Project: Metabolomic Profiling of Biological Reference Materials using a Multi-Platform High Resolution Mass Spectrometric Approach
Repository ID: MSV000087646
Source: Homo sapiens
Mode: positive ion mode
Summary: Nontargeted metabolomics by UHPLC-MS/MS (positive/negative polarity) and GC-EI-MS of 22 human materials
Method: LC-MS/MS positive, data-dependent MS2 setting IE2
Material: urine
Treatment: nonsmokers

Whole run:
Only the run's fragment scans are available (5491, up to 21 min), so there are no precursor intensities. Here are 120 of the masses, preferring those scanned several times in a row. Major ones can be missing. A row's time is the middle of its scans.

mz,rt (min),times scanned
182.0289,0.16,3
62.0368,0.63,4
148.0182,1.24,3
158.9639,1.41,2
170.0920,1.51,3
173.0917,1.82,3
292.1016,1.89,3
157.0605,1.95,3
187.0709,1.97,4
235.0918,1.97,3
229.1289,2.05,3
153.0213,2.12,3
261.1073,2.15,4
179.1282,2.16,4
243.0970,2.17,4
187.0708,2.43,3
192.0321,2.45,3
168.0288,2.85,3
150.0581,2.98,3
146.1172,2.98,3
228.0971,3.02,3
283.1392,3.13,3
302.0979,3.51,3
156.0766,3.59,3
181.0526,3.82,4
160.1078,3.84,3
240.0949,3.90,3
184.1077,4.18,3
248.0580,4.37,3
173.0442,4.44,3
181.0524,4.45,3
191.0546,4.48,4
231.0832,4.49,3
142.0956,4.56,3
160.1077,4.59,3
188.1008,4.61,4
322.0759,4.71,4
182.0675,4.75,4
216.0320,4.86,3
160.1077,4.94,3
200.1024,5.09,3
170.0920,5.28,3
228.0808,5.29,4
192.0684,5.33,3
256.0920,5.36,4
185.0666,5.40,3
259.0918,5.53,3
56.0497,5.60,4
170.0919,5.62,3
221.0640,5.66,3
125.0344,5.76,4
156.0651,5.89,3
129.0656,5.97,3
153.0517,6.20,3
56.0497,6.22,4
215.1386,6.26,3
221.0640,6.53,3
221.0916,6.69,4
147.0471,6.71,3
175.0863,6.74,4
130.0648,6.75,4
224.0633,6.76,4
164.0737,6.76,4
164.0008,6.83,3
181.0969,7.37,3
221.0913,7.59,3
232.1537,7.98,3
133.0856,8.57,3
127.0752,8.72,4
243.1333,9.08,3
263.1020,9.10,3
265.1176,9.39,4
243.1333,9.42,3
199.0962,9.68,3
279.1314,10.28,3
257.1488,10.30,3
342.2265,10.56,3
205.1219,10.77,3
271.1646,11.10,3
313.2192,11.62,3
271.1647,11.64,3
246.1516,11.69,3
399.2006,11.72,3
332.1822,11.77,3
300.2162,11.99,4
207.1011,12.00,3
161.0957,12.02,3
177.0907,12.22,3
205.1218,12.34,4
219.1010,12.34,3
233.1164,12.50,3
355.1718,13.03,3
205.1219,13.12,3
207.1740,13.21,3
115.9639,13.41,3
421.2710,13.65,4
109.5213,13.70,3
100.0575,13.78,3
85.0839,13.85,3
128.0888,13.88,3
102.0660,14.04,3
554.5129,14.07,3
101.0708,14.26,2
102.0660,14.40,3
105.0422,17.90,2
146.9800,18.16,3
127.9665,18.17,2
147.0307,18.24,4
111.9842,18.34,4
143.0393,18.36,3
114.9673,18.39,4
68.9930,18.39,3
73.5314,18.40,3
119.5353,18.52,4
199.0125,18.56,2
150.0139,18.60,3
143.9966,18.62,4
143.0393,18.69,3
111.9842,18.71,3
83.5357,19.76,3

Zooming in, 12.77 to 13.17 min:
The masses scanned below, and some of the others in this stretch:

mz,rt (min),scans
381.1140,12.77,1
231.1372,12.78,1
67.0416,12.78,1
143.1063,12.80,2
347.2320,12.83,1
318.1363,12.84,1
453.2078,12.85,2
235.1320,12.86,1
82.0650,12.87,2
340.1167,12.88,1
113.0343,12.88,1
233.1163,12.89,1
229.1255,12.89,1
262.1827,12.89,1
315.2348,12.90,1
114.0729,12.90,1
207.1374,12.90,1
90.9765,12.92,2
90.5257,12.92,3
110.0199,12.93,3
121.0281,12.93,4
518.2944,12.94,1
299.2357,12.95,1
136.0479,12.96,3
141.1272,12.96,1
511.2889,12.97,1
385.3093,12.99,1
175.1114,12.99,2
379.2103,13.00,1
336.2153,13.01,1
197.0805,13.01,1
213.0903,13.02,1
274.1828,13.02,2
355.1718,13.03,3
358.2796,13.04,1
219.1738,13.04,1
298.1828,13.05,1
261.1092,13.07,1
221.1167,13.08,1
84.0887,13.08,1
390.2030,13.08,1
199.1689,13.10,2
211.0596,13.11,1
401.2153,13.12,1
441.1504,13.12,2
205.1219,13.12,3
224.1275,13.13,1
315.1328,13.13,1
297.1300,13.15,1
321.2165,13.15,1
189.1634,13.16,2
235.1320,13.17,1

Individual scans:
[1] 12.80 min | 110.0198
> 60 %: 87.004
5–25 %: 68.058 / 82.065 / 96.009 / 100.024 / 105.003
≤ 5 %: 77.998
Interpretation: Likely inorganic or metal-containing ion.

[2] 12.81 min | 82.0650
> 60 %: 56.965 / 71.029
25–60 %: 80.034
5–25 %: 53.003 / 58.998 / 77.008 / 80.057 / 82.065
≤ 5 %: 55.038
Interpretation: Composition C5H8N+; not identified further. Another ion of the same compound would help confirm this. Much of the strong signal is not assigned to this ion.

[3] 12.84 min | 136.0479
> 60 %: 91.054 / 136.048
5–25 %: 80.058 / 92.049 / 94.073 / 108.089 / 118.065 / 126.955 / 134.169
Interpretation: No annotation.

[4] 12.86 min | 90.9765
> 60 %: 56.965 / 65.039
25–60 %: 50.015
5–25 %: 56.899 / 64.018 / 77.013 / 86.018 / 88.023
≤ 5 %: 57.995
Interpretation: No annotation.

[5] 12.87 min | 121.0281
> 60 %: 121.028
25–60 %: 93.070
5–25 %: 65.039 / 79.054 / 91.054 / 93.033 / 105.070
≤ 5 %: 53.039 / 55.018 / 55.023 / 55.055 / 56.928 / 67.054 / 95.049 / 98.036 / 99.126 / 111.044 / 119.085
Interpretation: Composition C7H5O2+; not identified further.

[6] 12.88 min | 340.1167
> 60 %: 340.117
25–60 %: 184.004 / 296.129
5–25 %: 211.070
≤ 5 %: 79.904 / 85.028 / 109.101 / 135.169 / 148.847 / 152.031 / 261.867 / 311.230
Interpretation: Fragments with one fitting formula: 109.101 C8H13+, 85.028 C4H5O2+.

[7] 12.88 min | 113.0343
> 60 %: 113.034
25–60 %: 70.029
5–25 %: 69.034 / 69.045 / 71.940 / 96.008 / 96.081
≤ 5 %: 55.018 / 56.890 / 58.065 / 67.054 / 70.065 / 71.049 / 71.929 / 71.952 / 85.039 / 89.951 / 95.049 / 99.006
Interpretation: Tentatively Uracil, O=c1cc[nH]c(=O)[nH]1 (C4H4N2O2, [M+H]+).
Fragment ions:
- 55.018 C3H3O+ (loss of CH2N2O)
- 69.045 C3H5N2+ (loss of CO2)
- 70.029 C3H4NO+ (loss of HNCO)
- 85.039 C3H5N2O+ (loss of CO)
- 96.008 C4H2NO2+ (loss of NH3)
- 113.034 C4H5N2O2+ (precursor)
Candidates for C4H4N2O2 [M+H]+, with the chance of each:
- Uracil, O=c1cc[nH]c(=O)[nH]1: 0.63
- none of these: 0.37

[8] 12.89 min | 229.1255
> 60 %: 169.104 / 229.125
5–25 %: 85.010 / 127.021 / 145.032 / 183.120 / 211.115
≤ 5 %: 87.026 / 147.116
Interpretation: Composition C12H21O2S+; not identified further.
Fragment ions:
- 85.010 C4H5S+
- 127.021 C6H7OS+
- 145.032 C6H9O2S+ (loss of C6H12)
- 169.104 C10H17S+ (loss of C2H4O2)
- 183.120 C11H19S+ (loss of CH2O2)
- 211.115 C12H19OS+ (loss of H2O)
- 229.125 C12H21O2S+ (precursor)

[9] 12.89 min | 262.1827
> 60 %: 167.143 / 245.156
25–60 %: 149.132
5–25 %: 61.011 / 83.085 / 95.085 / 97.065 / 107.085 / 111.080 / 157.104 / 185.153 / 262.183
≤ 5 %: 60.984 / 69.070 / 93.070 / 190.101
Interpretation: Ion formula probably C13H28NO2S+.
Fragment ions:
- 61.011 C2H5S+
- 69.070 C5H9+
- 83.085 C6H11+
- 93.070 C7H9+
- 95.085 C7H11+
- 97.065 C6H9O+
- 107.085 C8H11+
- 111.080 C7H11O+
- 149.132 C11H17+
- 157.104 C9H17S+
- 167.143 C11H19O+
- 185.153 C11H21O2+ (loss of C2H7NS)
- 245.156 C13H25O2S+ (loss of NH3)
- 262.183 C13H28NO2S+ (precursor)

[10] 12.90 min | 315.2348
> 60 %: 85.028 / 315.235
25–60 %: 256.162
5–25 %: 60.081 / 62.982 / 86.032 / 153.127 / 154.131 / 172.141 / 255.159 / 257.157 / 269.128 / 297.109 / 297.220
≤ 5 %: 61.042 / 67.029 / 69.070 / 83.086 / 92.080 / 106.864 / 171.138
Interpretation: Precursor loses C3H9N to 256.162. Fragments with one fitting formula: 171.138 C10H19O2+, 153.127 C10H17O+, 85.028 C4H5O2+, 83.086 C6H11+, 69.070 C5H9+, 60.081 C3H10N+. Commonly read as 85.028 (the acylcarnitine marker), though other structures fit.

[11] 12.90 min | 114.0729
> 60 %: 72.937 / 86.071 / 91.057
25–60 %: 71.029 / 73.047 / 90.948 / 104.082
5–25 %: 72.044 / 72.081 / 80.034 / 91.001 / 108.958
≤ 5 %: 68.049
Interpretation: Not annotated.

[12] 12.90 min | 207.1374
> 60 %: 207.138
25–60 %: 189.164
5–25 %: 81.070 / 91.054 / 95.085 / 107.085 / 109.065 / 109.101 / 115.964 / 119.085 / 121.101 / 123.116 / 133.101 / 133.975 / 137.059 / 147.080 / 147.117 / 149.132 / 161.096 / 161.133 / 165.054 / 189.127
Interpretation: Composition C13H19O2+; not identified further.
Fragment ions:
- 81.070 C6H9+
- 91.054 C7H7+
- 95.085 C7H11+
- 107.085 C8H11+
- 109.065 C7H9O+ (loss of C6H10O)
- 109.101 C8H13+ (loss of C5H6O2)
- 119.085 C9H11+ (loss of C4H8O2)
- 121.101 C9H13+ (loss of C4H6O2)
- 123.116 C9H15+ (loss of C4H4O2)
- 133.101 C10H13+ (loss of C3H6O2)
- 137.059 C8H9O2+ (loss of C5H10)
- 147.080 C10H11O+ (loss of C3H8O)
- 147.117 C11H15+ (loss of C2H4O2)
- 149.132 C11H17+ (loss of C2H2O2)
- 161.096 C11H13O+ (loss of C2H6O)
- 161.133 C12H17+ (loss of CH2O2)
- 189.127 C13H17O+ (loss of H2O)
- 207.138 C13H19O2+ (precursor)

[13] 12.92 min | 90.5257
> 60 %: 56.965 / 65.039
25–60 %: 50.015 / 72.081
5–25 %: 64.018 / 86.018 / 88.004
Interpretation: Not annotated.

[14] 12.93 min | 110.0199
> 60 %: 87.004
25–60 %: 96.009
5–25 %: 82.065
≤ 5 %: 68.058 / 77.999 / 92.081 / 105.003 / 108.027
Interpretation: Likely inorganic or metal-containing ion.

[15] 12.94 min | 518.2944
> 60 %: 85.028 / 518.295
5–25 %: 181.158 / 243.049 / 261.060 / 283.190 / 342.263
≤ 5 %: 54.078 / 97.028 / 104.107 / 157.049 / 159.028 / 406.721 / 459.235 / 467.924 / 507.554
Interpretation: Ion formula probably C25H44NO10+.
Fragment ions:
- 85.028 C4H5O2+
- 97.028 C5H5O2+
- 104.107 C5H14NO+
- 157.049 C7H9O4+
- 159.028 C6H7O5+
- 181.158 C12H21O+
- 243.049 C10H11O7+
- 261.060 C10H13O8+
- 283.190 C16H27O4+
- 342.263 C19H36NO4+
- 518.295 C25H44NO10+ (precursor)

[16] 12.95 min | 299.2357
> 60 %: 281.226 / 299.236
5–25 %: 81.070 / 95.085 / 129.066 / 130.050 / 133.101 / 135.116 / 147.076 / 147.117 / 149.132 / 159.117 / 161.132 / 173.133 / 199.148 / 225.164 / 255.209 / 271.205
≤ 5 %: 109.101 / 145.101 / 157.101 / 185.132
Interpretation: Composition C21H31O+; not identified further.
Fragment ions:
- 81.070 C6H9+
- 95.085 C7H11+
- 109.101 C8H13+
- 133.101 C10H13+
- 135.116 C10H15+
- 145.101 C11H13+
- 147.117 C11H15+
- 149.132 C11H17+
- 157.101 C12H13+
- 159.117 C12H15+
- 161.132 C12H17+
- 173.133 C13H17+
- 185.132 C14H17+
- 199.148 C15H19+
- 225.164 C17H21+ (loss of C4H10O)
- 255.209 C19H27+ (loss of C2H4O)
- 271.205 C19H27O+ (loss of C2H4)
- 281.226 C21H29+ (loss of H2O)
- 299.236 C21H31O+ (precursor)

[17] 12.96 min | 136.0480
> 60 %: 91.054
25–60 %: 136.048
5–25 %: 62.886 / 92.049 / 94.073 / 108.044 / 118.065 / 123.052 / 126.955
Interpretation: Unknown.

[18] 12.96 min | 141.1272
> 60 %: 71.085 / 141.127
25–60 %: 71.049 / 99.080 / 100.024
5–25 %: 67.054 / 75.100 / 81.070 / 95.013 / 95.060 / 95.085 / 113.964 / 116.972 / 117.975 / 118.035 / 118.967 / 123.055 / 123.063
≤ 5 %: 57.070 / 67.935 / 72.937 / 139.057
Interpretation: Composition C9H17O+; not identified further.
Fragment ions:
- 57.070 C4H9+ (loss of C5H8O)
- 67.054 C5H7+ (loss of C4H10O)
- 71.049 C4H7O+ (loss of C5H10)
- 71.085 C5H11+ (loss of C4H6O)
- 81.070 C6H9+ (loss of C3H8O)
- 95.085 C7H11+ (loss of C2H6O)
- 99.080 C6H11O+ (loss of C3H6)
- 141.127 C9H17O+ (precursor)

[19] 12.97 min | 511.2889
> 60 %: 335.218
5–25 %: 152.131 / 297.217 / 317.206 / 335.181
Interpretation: Ion formula probably C27H43O9+. Another ion of the same compound would help confirm this. Much of the strong signal is not assigned to this ion.

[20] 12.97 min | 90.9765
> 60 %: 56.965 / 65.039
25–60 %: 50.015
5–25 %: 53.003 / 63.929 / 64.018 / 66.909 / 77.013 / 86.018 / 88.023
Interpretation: Unassigned.

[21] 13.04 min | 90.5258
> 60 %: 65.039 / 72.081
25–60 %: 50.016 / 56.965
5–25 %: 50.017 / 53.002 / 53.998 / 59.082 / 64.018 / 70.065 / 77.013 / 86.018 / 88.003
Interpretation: Unassigned.

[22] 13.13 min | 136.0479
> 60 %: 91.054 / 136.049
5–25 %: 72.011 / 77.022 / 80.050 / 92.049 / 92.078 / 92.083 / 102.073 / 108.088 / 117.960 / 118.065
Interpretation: Unassigned.

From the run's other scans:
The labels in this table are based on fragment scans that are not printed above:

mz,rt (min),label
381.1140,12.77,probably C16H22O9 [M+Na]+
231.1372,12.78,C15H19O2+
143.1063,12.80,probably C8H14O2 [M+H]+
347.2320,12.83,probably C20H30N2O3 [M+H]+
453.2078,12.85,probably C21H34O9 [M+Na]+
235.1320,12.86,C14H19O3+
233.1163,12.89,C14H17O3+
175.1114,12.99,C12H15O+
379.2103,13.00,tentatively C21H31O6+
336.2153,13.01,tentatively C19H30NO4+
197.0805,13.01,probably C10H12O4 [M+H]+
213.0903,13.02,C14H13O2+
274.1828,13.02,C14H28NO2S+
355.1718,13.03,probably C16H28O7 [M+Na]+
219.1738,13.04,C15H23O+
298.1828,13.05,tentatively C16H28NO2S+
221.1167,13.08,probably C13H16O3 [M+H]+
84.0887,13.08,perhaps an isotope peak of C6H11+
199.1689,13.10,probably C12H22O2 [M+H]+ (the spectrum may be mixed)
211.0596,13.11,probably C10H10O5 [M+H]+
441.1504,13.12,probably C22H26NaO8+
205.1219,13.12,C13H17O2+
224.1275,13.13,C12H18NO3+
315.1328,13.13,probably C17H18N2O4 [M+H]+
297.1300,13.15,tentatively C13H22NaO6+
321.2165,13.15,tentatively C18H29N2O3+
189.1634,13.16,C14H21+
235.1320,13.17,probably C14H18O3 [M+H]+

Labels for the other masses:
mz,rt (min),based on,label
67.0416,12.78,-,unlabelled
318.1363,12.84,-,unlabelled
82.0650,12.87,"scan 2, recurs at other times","probably C5H8N+ (the spectrum may be mixed) (perhaps background, or a peak's tail)"
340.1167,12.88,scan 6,unlabelled
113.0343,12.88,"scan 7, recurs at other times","tentatively Uracil, C4H4N2O2 [M+H]+ (perhaps background, or a peak's tail)"
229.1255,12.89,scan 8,C12H21O2S+
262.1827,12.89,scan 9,tentatively C13H28NO2S+
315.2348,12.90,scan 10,unlabelled
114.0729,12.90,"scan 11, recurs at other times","unlabelled (perhaps background, or a peak's tail)"
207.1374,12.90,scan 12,C13H19O2+
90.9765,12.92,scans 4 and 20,unlabelled
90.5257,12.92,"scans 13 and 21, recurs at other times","unlabelled (perhaps background, or a peak's tail)"
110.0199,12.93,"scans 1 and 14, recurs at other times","probably an inorganic or metal-containing ion (perhaps background, or a peak's tail)"
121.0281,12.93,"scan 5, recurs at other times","probably C7H5O2+ (perhaps background, or a peak's tail)"
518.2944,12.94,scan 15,tentatively C25H44NO10+
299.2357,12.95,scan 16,C21H31O+
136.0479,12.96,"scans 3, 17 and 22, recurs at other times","unlabelled (perhaps background, or a peak's tail)"
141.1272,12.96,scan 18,C9H17O+
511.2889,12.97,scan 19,tentatively C27H43O9+ (the spectrum may be mixed)
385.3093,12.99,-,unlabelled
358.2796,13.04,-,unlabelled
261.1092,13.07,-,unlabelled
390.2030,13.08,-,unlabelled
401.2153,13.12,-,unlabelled